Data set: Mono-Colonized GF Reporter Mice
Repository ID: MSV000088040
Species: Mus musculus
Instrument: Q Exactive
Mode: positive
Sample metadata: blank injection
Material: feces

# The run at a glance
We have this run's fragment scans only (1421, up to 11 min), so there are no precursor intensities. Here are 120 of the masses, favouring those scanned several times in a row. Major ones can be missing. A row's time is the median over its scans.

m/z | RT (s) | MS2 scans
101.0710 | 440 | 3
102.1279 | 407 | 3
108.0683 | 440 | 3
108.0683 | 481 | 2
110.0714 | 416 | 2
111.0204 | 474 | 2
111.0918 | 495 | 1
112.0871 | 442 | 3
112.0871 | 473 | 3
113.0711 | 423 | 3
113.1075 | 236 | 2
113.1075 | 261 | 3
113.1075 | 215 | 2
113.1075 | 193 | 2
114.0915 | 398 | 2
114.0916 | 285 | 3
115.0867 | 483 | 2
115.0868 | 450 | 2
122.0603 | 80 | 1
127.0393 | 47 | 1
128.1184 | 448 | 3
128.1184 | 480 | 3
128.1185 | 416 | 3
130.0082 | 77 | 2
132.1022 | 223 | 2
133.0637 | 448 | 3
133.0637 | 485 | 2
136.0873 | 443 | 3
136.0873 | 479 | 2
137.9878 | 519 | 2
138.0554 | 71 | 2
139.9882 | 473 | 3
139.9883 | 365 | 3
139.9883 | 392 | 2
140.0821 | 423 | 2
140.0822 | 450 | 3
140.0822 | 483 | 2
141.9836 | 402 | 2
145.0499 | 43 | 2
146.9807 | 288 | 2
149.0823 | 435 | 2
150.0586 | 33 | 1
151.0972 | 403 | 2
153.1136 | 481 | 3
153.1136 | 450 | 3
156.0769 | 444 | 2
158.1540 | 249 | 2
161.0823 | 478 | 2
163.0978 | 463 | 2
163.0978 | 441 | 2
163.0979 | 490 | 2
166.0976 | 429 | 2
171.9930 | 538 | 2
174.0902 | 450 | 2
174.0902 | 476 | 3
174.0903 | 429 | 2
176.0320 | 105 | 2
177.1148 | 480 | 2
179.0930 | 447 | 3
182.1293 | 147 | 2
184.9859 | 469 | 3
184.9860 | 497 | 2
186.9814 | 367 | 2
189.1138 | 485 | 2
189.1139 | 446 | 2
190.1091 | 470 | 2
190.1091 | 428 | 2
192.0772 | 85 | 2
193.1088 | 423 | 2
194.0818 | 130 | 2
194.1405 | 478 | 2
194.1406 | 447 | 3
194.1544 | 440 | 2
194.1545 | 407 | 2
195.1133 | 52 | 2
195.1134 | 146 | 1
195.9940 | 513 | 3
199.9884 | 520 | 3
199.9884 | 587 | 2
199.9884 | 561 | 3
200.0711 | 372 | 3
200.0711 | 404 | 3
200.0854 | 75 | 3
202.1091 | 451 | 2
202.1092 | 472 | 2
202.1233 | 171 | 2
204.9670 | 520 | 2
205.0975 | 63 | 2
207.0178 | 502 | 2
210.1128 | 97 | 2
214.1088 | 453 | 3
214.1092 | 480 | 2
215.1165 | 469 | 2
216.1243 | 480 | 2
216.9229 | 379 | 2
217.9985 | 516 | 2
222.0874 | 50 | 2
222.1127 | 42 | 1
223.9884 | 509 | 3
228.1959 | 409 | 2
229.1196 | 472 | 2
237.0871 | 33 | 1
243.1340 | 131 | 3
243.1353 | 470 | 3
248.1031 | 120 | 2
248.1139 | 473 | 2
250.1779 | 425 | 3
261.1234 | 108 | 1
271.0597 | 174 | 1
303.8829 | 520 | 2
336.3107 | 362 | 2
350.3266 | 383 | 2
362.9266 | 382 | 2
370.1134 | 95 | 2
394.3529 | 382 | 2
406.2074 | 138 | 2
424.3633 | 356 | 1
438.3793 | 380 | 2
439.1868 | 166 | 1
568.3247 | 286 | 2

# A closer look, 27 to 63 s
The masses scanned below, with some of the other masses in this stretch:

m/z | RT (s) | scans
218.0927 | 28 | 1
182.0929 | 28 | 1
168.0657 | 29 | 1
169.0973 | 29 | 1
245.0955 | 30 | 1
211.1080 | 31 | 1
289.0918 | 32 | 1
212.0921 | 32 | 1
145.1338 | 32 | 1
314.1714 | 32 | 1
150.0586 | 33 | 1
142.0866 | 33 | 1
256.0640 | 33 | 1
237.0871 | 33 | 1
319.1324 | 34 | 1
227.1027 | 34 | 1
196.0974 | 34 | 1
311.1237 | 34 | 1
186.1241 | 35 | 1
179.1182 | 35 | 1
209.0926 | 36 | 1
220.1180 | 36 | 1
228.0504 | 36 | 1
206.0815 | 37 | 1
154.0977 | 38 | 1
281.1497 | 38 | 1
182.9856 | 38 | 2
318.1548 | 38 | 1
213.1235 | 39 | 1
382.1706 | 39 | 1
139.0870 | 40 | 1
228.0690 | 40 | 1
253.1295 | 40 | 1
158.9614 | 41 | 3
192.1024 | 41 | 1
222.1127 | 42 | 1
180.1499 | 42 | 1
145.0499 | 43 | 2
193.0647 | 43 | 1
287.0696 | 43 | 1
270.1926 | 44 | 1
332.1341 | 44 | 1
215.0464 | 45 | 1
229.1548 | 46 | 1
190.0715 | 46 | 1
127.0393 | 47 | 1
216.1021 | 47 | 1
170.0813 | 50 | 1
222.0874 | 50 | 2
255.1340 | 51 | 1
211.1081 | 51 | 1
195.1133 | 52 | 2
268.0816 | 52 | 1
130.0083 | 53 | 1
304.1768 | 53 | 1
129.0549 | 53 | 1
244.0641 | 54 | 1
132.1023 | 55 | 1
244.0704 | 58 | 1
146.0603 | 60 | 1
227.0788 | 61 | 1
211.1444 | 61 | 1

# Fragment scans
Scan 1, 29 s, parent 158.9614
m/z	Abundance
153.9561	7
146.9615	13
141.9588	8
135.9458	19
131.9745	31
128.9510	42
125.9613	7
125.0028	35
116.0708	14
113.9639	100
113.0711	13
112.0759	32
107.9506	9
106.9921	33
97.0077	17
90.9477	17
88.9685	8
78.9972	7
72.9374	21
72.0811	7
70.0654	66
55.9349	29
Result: Reads as salt cluster ion. Estimated probability 0.80.

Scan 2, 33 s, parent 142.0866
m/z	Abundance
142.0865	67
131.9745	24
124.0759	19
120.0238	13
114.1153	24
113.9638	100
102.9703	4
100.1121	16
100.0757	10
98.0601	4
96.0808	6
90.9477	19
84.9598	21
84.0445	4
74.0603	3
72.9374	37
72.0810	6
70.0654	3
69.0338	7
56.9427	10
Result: Ion formula probably C7H12NO2+. Much of the strong signal is not assigned to this ion.

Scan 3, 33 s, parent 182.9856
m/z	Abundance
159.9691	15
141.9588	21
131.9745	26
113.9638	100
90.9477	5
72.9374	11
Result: Reads as inorganic or metal-containing ion. Estimated probability 0.80.

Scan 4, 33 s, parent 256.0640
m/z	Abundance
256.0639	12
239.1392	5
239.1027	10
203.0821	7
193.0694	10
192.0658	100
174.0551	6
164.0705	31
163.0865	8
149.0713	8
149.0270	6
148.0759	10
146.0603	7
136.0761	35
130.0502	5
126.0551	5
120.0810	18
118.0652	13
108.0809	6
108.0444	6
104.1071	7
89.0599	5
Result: Formula candidates: C11H14NO4S+ 0.53. If right, neutral C11H13NO4S, [M+H]+. If C11H14NO4S+: assigned product ions: 192.0658 C10H10NO3+, 174.0551 C10H8NO2+, 164.0705 C9H10NO2+, 149.0270 C5H9O3S+, 148.0759 C9H10NO+, 146.0603 C9H8NO+, 136.0761 C8H10NO+, 130.0502 C5H8NO3+, 126.0551 C6H8NO2+, 120.0810 C8H10N+, 118.0652 C8H8N+, 108.0809 C7H10N+, 108.0444 C6H6NO+, 89.0599 C4H9O2+. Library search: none.

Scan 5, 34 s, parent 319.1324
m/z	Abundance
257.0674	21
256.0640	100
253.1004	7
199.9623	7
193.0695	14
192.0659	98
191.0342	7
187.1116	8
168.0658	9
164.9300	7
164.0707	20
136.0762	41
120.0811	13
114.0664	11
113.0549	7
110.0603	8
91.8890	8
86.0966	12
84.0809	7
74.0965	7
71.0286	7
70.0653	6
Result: By mass alone: 168.0658 C8H10NO3+, 136.0762 C8H10NO+, 120.0811 C8H10N+, 114.0664 C4H8N3O+, 110.0603 C6H8NO+, 86.0966 C5H12N+, 84.0809 C5H10N+, 74.0965 C4H12N+, 70.0653 C4H8N+. Formula candidates: C13H23N2O5S+ 0.15. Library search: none.

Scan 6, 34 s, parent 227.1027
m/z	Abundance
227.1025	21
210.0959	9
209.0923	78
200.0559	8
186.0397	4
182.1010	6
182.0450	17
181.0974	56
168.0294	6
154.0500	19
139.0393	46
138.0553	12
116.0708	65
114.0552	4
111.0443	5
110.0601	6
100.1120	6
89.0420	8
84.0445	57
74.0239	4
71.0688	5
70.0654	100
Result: [M+H]+ of C10H14N2O4; a weak lead is Cyclo(Pro-Glu), O=C(O)CCC1NC(=O)C2CCCN2C1=O or something close to it. Estimated probability 0.58. Likely class: Carboxylic acids and derivatives.
Assigned peaks:
- 70.0654 C4H8N+
- 74.0239 C2H4NO2+
- 84.0445 C4H6NO+
- 110.0601 C6H8NO+
- 111.0443 C6H7O2+
- 114.0552 C5H8NO2+
- 116.0708 C5H10NO2+
- 138.0553 C7H8NO2+ (C3H7NO2 lost)
- 139.0393 C7H7O3+ (C3H8N2O lost)
- 154.0500 C7H8NO3+ (C3H7NO lost)
- 168.0294 C7H6NO4+ (C3H9N lost)
- 181.0974 C9H13N2O2+ (CH2O2 lost)
- 182.0450 C8H8NO4+ (C2H7N lost)
- 209.0923 C10H13N2O3+ (H2O lost)
- 227.1025 C10H15N2O4+ precursor

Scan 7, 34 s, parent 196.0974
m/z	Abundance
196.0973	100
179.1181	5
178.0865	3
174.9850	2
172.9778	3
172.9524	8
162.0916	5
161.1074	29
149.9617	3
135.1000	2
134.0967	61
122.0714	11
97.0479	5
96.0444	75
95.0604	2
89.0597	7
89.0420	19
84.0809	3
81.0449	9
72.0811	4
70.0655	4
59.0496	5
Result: Ion formula probably C10H14NO3+. Estimated probability 0.89.
Assigned peaks:
- 59.0496 C3H7O+
- 70.0655 C4H8N+
- 72.0811 C4H10N+
- 89.0597 C4H9O2+
- 96.0444 C5H6NO+
- 134.0967 C9H12N+ (CH2O3 lost)
- 196.0973 C10H14NO3+ precursor

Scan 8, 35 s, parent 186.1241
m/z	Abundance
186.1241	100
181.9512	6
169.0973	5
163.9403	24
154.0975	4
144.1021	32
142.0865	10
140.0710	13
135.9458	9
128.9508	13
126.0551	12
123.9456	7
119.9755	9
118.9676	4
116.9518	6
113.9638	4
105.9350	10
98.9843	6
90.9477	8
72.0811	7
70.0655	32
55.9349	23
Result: Ion C8H16N3O2+, likely [M+H]+ of C8H15N3O2; structure open.

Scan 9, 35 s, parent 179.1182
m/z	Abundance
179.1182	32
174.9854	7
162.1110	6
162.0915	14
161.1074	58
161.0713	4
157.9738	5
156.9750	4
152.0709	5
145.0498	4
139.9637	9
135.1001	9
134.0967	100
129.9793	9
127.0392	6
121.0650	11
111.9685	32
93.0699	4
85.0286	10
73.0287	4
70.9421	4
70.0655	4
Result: Ion formula probably C10H15N2O+. This ion alone may not settle the call. Estimated probability 0.80.
Assigned peaks:
- 121.0650 C8H9O+ (C2H6N2 lost)
- 134.0967 C9H12N+ (CH3NO lost)
- 161.1074 C10H13N2+ (H2O lost)
- 162.0915 C10H12NO+ (NH3 lost)
- 179.1182 C10H15N2O+ precursor

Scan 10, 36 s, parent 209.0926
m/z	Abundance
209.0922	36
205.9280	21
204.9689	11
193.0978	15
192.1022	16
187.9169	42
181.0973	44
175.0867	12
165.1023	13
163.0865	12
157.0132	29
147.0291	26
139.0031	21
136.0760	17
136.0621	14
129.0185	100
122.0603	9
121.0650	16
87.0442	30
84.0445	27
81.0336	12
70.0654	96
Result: Ion formula probably C10H13N2O3+.

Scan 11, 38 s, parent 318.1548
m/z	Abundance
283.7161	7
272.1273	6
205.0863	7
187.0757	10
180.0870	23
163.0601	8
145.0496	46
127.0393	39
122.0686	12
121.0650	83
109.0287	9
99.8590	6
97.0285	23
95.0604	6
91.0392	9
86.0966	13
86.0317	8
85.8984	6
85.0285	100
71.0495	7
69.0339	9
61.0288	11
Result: Ion formula C14H24NO7+; adduct and structure open. Estimated probability 1.00. Likely class: Organooxygen compounds.
Assigned peaks:
- 61.0288 C2H5O2+
- 69.0339 C4H5O+
- 71.0495 C4H7O+
- 85.0285 C4H5O2+
- 91.0392 C3H7O3+
- 97.0285 C5H5O2+
- 109.0287 C6H5O2+
- 121.0650 C8H9O+
- 127.0393 C6H7O3+
- 145.0496 C6H9O4+
- 163.0601 C6H11O5+
- 180.0870 C6H14NO5+
- 187.0757 C12H11O2+
- 205.0863 C12H13O3+

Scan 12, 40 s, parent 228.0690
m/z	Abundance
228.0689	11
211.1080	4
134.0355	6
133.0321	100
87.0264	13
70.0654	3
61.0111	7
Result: Ion formula probably C10H14NO3S+. Estimated probability 0.70.
Assigned peaks:
- 61.0111 C2H5S+
- 87.0264 C4H7S+
- 133.0321 C5H9O2S+ (C5H5NO lost)
- 228.0689 C10H14NO3S+ precursor
Structure candidates for C10H14NO3S [M]+, most likely first:
- CSCCC(C(=O)O)[n+]1cccc(O)c1 (in silico): 17%
- other: 83%

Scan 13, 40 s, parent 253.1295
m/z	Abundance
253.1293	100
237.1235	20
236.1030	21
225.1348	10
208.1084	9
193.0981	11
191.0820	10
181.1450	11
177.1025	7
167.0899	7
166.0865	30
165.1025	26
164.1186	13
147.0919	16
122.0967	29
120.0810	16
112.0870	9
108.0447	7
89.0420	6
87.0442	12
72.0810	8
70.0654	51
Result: Ion C11H17N4O3+, likely [M+H]+ of C11H16N4O3; structure open. Estimated probability 0.77.
Assigned peaks:
- 70.0654 C4H8N+
- 72.0810 C4H10N+
- 87.0442 C4H7O2+
- 108.0447 C6H6NO+
- 112.0870 C5H10N3+
- 120.0810 C8H10N+
- 122.0967 C8H12N+
- 147.0919 C9H11N2+
- 164.1186 C9H14N3+ (C2H3NO3 lost)
- 165.1025 C9H13N2O+ (C2H4N2O2 lost)
- 166.0865 C9H12NO2+ (C2H5N3O lost)
- 177.1025 C10H13N2O+ (CH4N2O2 lost)
- 181.1450 C9H17N4+ (C2O3 lost)
- 191.0820 C10H11N2O2+ (CH6N2O lost)
- 193.0981 C10H13N2O2+ (CH4N2O lost)
- 208.1084 C10H14N3O2+ (CH3NO lost)
- 225.1348 C10H17N4O2+ (CO lost)
- 236.1030 C11H14N3O3+ (NH3 lost)
- 253.1293 C11H17N4O3+ precursor

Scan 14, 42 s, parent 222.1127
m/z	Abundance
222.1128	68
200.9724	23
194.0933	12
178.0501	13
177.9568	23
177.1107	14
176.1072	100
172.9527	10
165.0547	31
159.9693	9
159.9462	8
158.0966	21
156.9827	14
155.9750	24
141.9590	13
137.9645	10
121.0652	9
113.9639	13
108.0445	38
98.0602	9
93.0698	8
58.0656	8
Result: Ion C12H16NO3+, likely [M+H]+ of C12H15NO3; structure open. Estimated probability 0.93.
Assigned peaks:
- 58.0656 C3H8N+
- 93.0698 C7H9+
- 98.0602 C5H8NO+
- 108.0445 C6H6NO+
- 121.0652 C8H9O+
- 158.0966 C11H12N+ (CH2O2 + H2O lost)
- 165.0547 C9H9O3+ (C3H7N lost)
- 176.1072 C11H14NO+ (CH2O2 lost)
- 178.0501 C9H8NO3+ (C3H8 lost)
- 194.0933 C11H14O3+•
- 222.1128 C12H16NO3+ precursor
Structure candidates for C12H15NO3 [M+H]+, most likely first:
- 2-(2-oxopropylamino)-3-phenylpropanoic acid, CC(=O)CNC(Cc1ccccc1)C(=O)O: 10%
- 2-(cyclopropylamino)-3-(4-hydroxyphenyl)propanoic acid, O=C(O)C(Cc1ccc(O)cc1)NC1CC1: 5%
- other: 85%

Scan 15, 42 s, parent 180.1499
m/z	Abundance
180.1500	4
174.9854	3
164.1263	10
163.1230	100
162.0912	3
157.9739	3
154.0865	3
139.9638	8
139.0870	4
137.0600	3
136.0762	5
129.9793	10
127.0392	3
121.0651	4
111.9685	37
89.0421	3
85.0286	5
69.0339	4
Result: Mass differences fit NH3 to 163.1230. By mass alone: 163.1230 C10H15N2+. Formula: undetermined. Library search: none.

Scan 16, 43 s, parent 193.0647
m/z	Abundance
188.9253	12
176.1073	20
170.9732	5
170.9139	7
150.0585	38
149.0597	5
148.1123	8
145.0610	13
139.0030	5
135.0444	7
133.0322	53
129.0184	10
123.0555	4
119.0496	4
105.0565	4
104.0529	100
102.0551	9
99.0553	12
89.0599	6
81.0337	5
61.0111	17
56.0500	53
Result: Tentatively N-carbamyl-methionine, CSCCC(NC(N)=O)C(=O)O (C6H12N2O3S, [M+H]+). Estimated probability 0.70. Likely class: Carboxylic acids and derivatives.
Assigned peaks:
- 56.0500 C3H6N+
- 61.0111 C2H5S+
- 81.0337 C5H5O+
- 89.0599 C4H9O2+
- 99.0553 C4H7N2O+ (C2H6O2S lost)
- 102.0551 C4H8NO2+ (C2H5NOS lost)
- 104.0529 C4H10NS+ (C2H3NO3 lost)
- 123.0555 C6H7N2O+
- 133.0322 C5H9O2S+ (CH4N2O lost)
- 145.0610 C5H9N2O3+ (CH4S lost)
- 150.0585 C5H12NO2S+ (HNCO lost)
Structure candidates for C6H12N2O3S [M+H]+, most likely first:
- N-carbamyl-methionine, CSCCC(NC(N)=O)C(=O)O: 70%
- other: 30%

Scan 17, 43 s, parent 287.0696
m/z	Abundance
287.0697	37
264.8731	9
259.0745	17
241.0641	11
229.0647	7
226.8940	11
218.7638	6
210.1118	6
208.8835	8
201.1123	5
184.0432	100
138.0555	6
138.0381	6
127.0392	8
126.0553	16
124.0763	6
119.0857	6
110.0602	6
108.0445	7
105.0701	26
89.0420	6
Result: Ion formula probably C11H15N2O5S+. Estimated probability 0.65.
Assigned peaks:
- 89.0420 C4H9S+
- 105.0701 C8H9+
- 108.0445 C6H6NO+
- 110.0602 C6H8NO+
- 119.0857 C9H11+
- 124.0763 C7H10NO+
- 126.0553 C6H8NO2+
- 127.0392 C6H7O3+
- 138.0381 C7H8NS+
- 138.0555 C7H8NO2+
- 184.0432 C8H10NO2S+
- 229.0647 C9H13N2O3S+ (C2H2O2 lost)
- 241.0641 C10H13N2O3S+ (CH2O2 lost)
- 259.0745 C10H15N2O4S+ (CO lost)
- 287.0697 C11H15N2O5S+ precursor
Structure candidates for C11H14N2O5S [M+H]+, most likely first:
- Cc1ccc(S(=O)(=O)NCC(=O)NCC(=O)O)cc1: 13%
- other: 87%

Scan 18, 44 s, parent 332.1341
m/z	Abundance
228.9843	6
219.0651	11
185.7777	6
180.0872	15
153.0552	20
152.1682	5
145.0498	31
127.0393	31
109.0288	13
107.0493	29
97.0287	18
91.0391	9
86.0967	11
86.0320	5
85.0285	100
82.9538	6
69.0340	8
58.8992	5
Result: Ion formula C14H22NO8+; adduct and structure open. Estimated probability 1.00. Likely class: Organooxygen compounds.
Assigned peaks:
- 69.0340 C4H5O+
- 85.0285 C4H5O2+
- 91.0391 C3H7O3+
- 97.0287 C5H5O2+
- 107.0493 C7H7O+
- 109.0288 C6H5O2+
- 127.0393 C6H7O3+
- 145.0498 C6H9O4+
- 153.0552 C8H9O3+
- 180.0872 C6H14NO5+
- 219.0651 C12H11O4+

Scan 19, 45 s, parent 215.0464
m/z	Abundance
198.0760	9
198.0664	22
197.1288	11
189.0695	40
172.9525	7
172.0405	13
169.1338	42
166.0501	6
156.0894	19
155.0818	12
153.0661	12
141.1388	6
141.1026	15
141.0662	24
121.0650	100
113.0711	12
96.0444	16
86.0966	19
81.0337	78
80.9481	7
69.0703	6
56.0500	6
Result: Elutes with scan 16, and the two masses fit one molecule, C6H12N2O3S, as [M+H]+ there and [M+Na]+ here. That would make the ion C6H12N2NaO3S+.

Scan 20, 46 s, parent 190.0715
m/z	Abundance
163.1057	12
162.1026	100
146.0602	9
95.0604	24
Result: By mass alone: 95.0604 C5H7N2+. Formula: undetermined. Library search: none.

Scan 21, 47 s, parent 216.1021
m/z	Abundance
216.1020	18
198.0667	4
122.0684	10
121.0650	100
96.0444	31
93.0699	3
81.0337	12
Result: Ion C13H14NO2+, likely [M+H]+ of C13H13NO2; structure open. Estimated probability 0.78.
Assigned peaks:
- 81.0337 C5H5O+
- 96.0444 C5H6NO+
- 121.0650 C8H9O+ (C5H5NO lost)
- 216.1020 C13H14NO2+ precursor

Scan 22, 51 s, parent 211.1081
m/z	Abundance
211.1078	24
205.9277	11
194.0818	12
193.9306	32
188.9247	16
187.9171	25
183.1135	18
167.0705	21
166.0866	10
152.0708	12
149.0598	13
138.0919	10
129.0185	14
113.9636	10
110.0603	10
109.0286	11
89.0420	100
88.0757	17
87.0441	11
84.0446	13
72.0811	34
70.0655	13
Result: Ion formula probably C10H15N2O3+.

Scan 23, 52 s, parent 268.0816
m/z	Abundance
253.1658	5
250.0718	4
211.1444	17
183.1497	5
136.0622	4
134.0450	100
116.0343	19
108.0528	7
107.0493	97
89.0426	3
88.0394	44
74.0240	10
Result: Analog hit: Phenylacetylaspartic acid | O=C(O)CC(NC(=O)Cc1ccccc1)C(=O)O | [M+H]+ | delta +15.9949 | +O. Likely C12H13NO6, observed as [M+H]+. Reads as an extra oxygen (hydroxylated or oxidized form). The link is tentative.
Assigned peaks:
- 74.0240 C2H4NO2+
- 88.0394 C3H6NO2+
- 107.0493 C7H7O+
- 116.0343 C4H6NO3+
- 134.0450 C4H8NO4+
- 250.0718 C12H12NO5+ (H2O lost)

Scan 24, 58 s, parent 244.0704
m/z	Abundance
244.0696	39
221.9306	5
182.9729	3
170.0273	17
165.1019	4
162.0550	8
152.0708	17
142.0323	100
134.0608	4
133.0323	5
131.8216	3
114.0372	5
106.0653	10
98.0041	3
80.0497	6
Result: By mass alone: 152.0708 C8H10NO2+, 106.0653 C7H8N+, 80.0497 C5H6N+. Formula: undetermined. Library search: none.

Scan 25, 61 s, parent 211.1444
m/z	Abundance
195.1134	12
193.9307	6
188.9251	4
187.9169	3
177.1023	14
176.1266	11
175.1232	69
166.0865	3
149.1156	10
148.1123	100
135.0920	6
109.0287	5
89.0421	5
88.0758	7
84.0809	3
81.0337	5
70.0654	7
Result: Ion formula C11H19N2O2+; adduct and structure open. Estimated probability 0.99.
Assigned peaks:
- 70.0654 C4H8N+
- 81.0337 C5H5O+
- 88.0758 C4H10NO+
- 109.0287 C6H5O2+
- 135.0920 C8H11N2+ (C3H8O2 lost)
- 148.1123 C10H14N+ (CH5NO2 lost)
- 175.1232 C11H15N2+ (2 H2O lost)
- 177.1023 C10H13N2O+
- 195.1134 C10H15N2O2+ (CH4 lost)

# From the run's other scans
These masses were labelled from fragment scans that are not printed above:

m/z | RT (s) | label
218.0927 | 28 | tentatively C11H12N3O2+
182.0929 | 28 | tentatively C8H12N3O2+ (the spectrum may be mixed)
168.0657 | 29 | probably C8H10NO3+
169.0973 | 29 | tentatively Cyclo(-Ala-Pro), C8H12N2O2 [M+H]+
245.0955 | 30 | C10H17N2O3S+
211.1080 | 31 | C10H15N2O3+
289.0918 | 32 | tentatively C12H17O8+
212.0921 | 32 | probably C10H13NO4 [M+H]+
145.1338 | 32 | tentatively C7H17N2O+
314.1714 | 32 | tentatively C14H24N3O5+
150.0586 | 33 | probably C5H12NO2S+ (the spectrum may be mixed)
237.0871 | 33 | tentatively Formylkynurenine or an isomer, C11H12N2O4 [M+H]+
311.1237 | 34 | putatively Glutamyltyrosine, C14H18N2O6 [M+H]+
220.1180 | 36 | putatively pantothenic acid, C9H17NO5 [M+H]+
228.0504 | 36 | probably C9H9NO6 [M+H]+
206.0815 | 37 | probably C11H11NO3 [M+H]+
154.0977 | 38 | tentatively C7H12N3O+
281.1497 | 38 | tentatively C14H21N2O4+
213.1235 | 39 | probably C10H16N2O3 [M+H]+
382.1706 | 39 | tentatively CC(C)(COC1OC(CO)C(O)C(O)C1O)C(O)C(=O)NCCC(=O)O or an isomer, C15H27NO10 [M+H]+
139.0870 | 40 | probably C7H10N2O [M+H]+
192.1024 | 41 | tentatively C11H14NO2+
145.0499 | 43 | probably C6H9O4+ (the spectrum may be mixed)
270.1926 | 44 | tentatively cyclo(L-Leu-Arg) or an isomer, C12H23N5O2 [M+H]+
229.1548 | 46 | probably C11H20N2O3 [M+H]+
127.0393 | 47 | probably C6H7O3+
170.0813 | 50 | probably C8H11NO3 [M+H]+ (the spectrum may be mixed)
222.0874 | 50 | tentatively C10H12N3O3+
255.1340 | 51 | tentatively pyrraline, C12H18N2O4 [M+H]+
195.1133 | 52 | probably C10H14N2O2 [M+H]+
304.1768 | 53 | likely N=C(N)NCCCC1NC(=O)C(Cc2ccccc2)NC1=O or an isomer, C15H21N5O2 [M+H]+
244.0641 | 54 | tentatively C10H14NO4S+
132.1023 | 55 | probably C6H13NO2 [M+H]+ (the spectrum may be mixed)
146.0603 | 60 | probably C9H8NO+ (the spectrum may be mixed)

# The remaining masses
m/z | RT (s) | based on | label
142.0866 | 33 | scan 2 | tentatively C7H12NO2+ (the spectrum may be mixed)
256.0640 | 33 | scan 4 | unlabelled
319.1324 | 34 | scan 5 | unlabelled
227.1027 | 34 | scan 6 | tentatively Cyclo(Pro-Glu) or an isomer, C10H14N2O4 [M+H]+
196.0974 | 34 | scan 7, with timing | probably [M+H-NH3]+ of the molecule that gives 213.1235 (C10H16N2O3)
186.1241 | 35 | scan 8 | probably C8H15N3O2 [M+H]+
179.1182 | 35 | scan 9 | tentatively C10H15N2O+
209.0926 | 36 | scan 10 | tentatively C10H13N2O3+
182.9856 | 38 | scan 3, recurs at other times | probably an inorganic or metal-containing ion (perhaps background, or a peak's tail)
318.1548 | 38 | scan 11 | C14H24NO7+
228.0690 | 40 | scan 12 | tentatively C10H14NO3S+
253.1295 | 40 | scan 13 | probably C11H16N4O3 [M+H]+
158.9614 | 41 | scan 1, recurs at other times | probably a salt cluster ion (perhaps background, or a peak's tail)
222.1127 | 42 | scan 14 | probably C12H15NO3 [M+H]+
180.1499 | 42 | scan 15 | unlabelled
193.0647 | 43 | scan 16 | tentatively N-carbamyl-methionine, C6H12N2O3S [M+H]+
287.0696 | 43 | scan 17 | tentatively C11H15N2O5S+
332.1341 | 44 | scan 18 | C14H22NO8+
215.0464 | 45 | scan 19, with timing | probably [M+Na]+ of the molecule that gives 193.0647 (tentatively N-carbamyl-methionine)
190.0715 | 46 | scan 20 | unlabelled
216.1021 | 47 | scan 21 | probably C13H13NO2 [M+H]+
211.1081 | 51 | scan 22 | tentatively C10H15N2O3+
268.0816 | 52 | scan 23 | probably C12H13NO6 [M+H]+
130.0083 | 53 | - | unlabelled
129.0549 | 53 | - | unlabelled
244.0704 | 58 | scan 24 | unlabelled
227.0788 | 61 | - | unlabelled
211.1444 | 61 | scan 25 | C11H19N2O2+

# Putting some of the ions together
- At 39 s, 2 masses probably come from one molecule, C10H16N2O3: 213.1235 [M+H]+ and 196.0974 [M+H-NH3]+.
- At 43 s, 2 masses probably come from one molecule, tentatively N-carbamyl-methionine (C6H12N2O3S): 193.0647 [M+H]+ and 215.0464 [M+Na]+.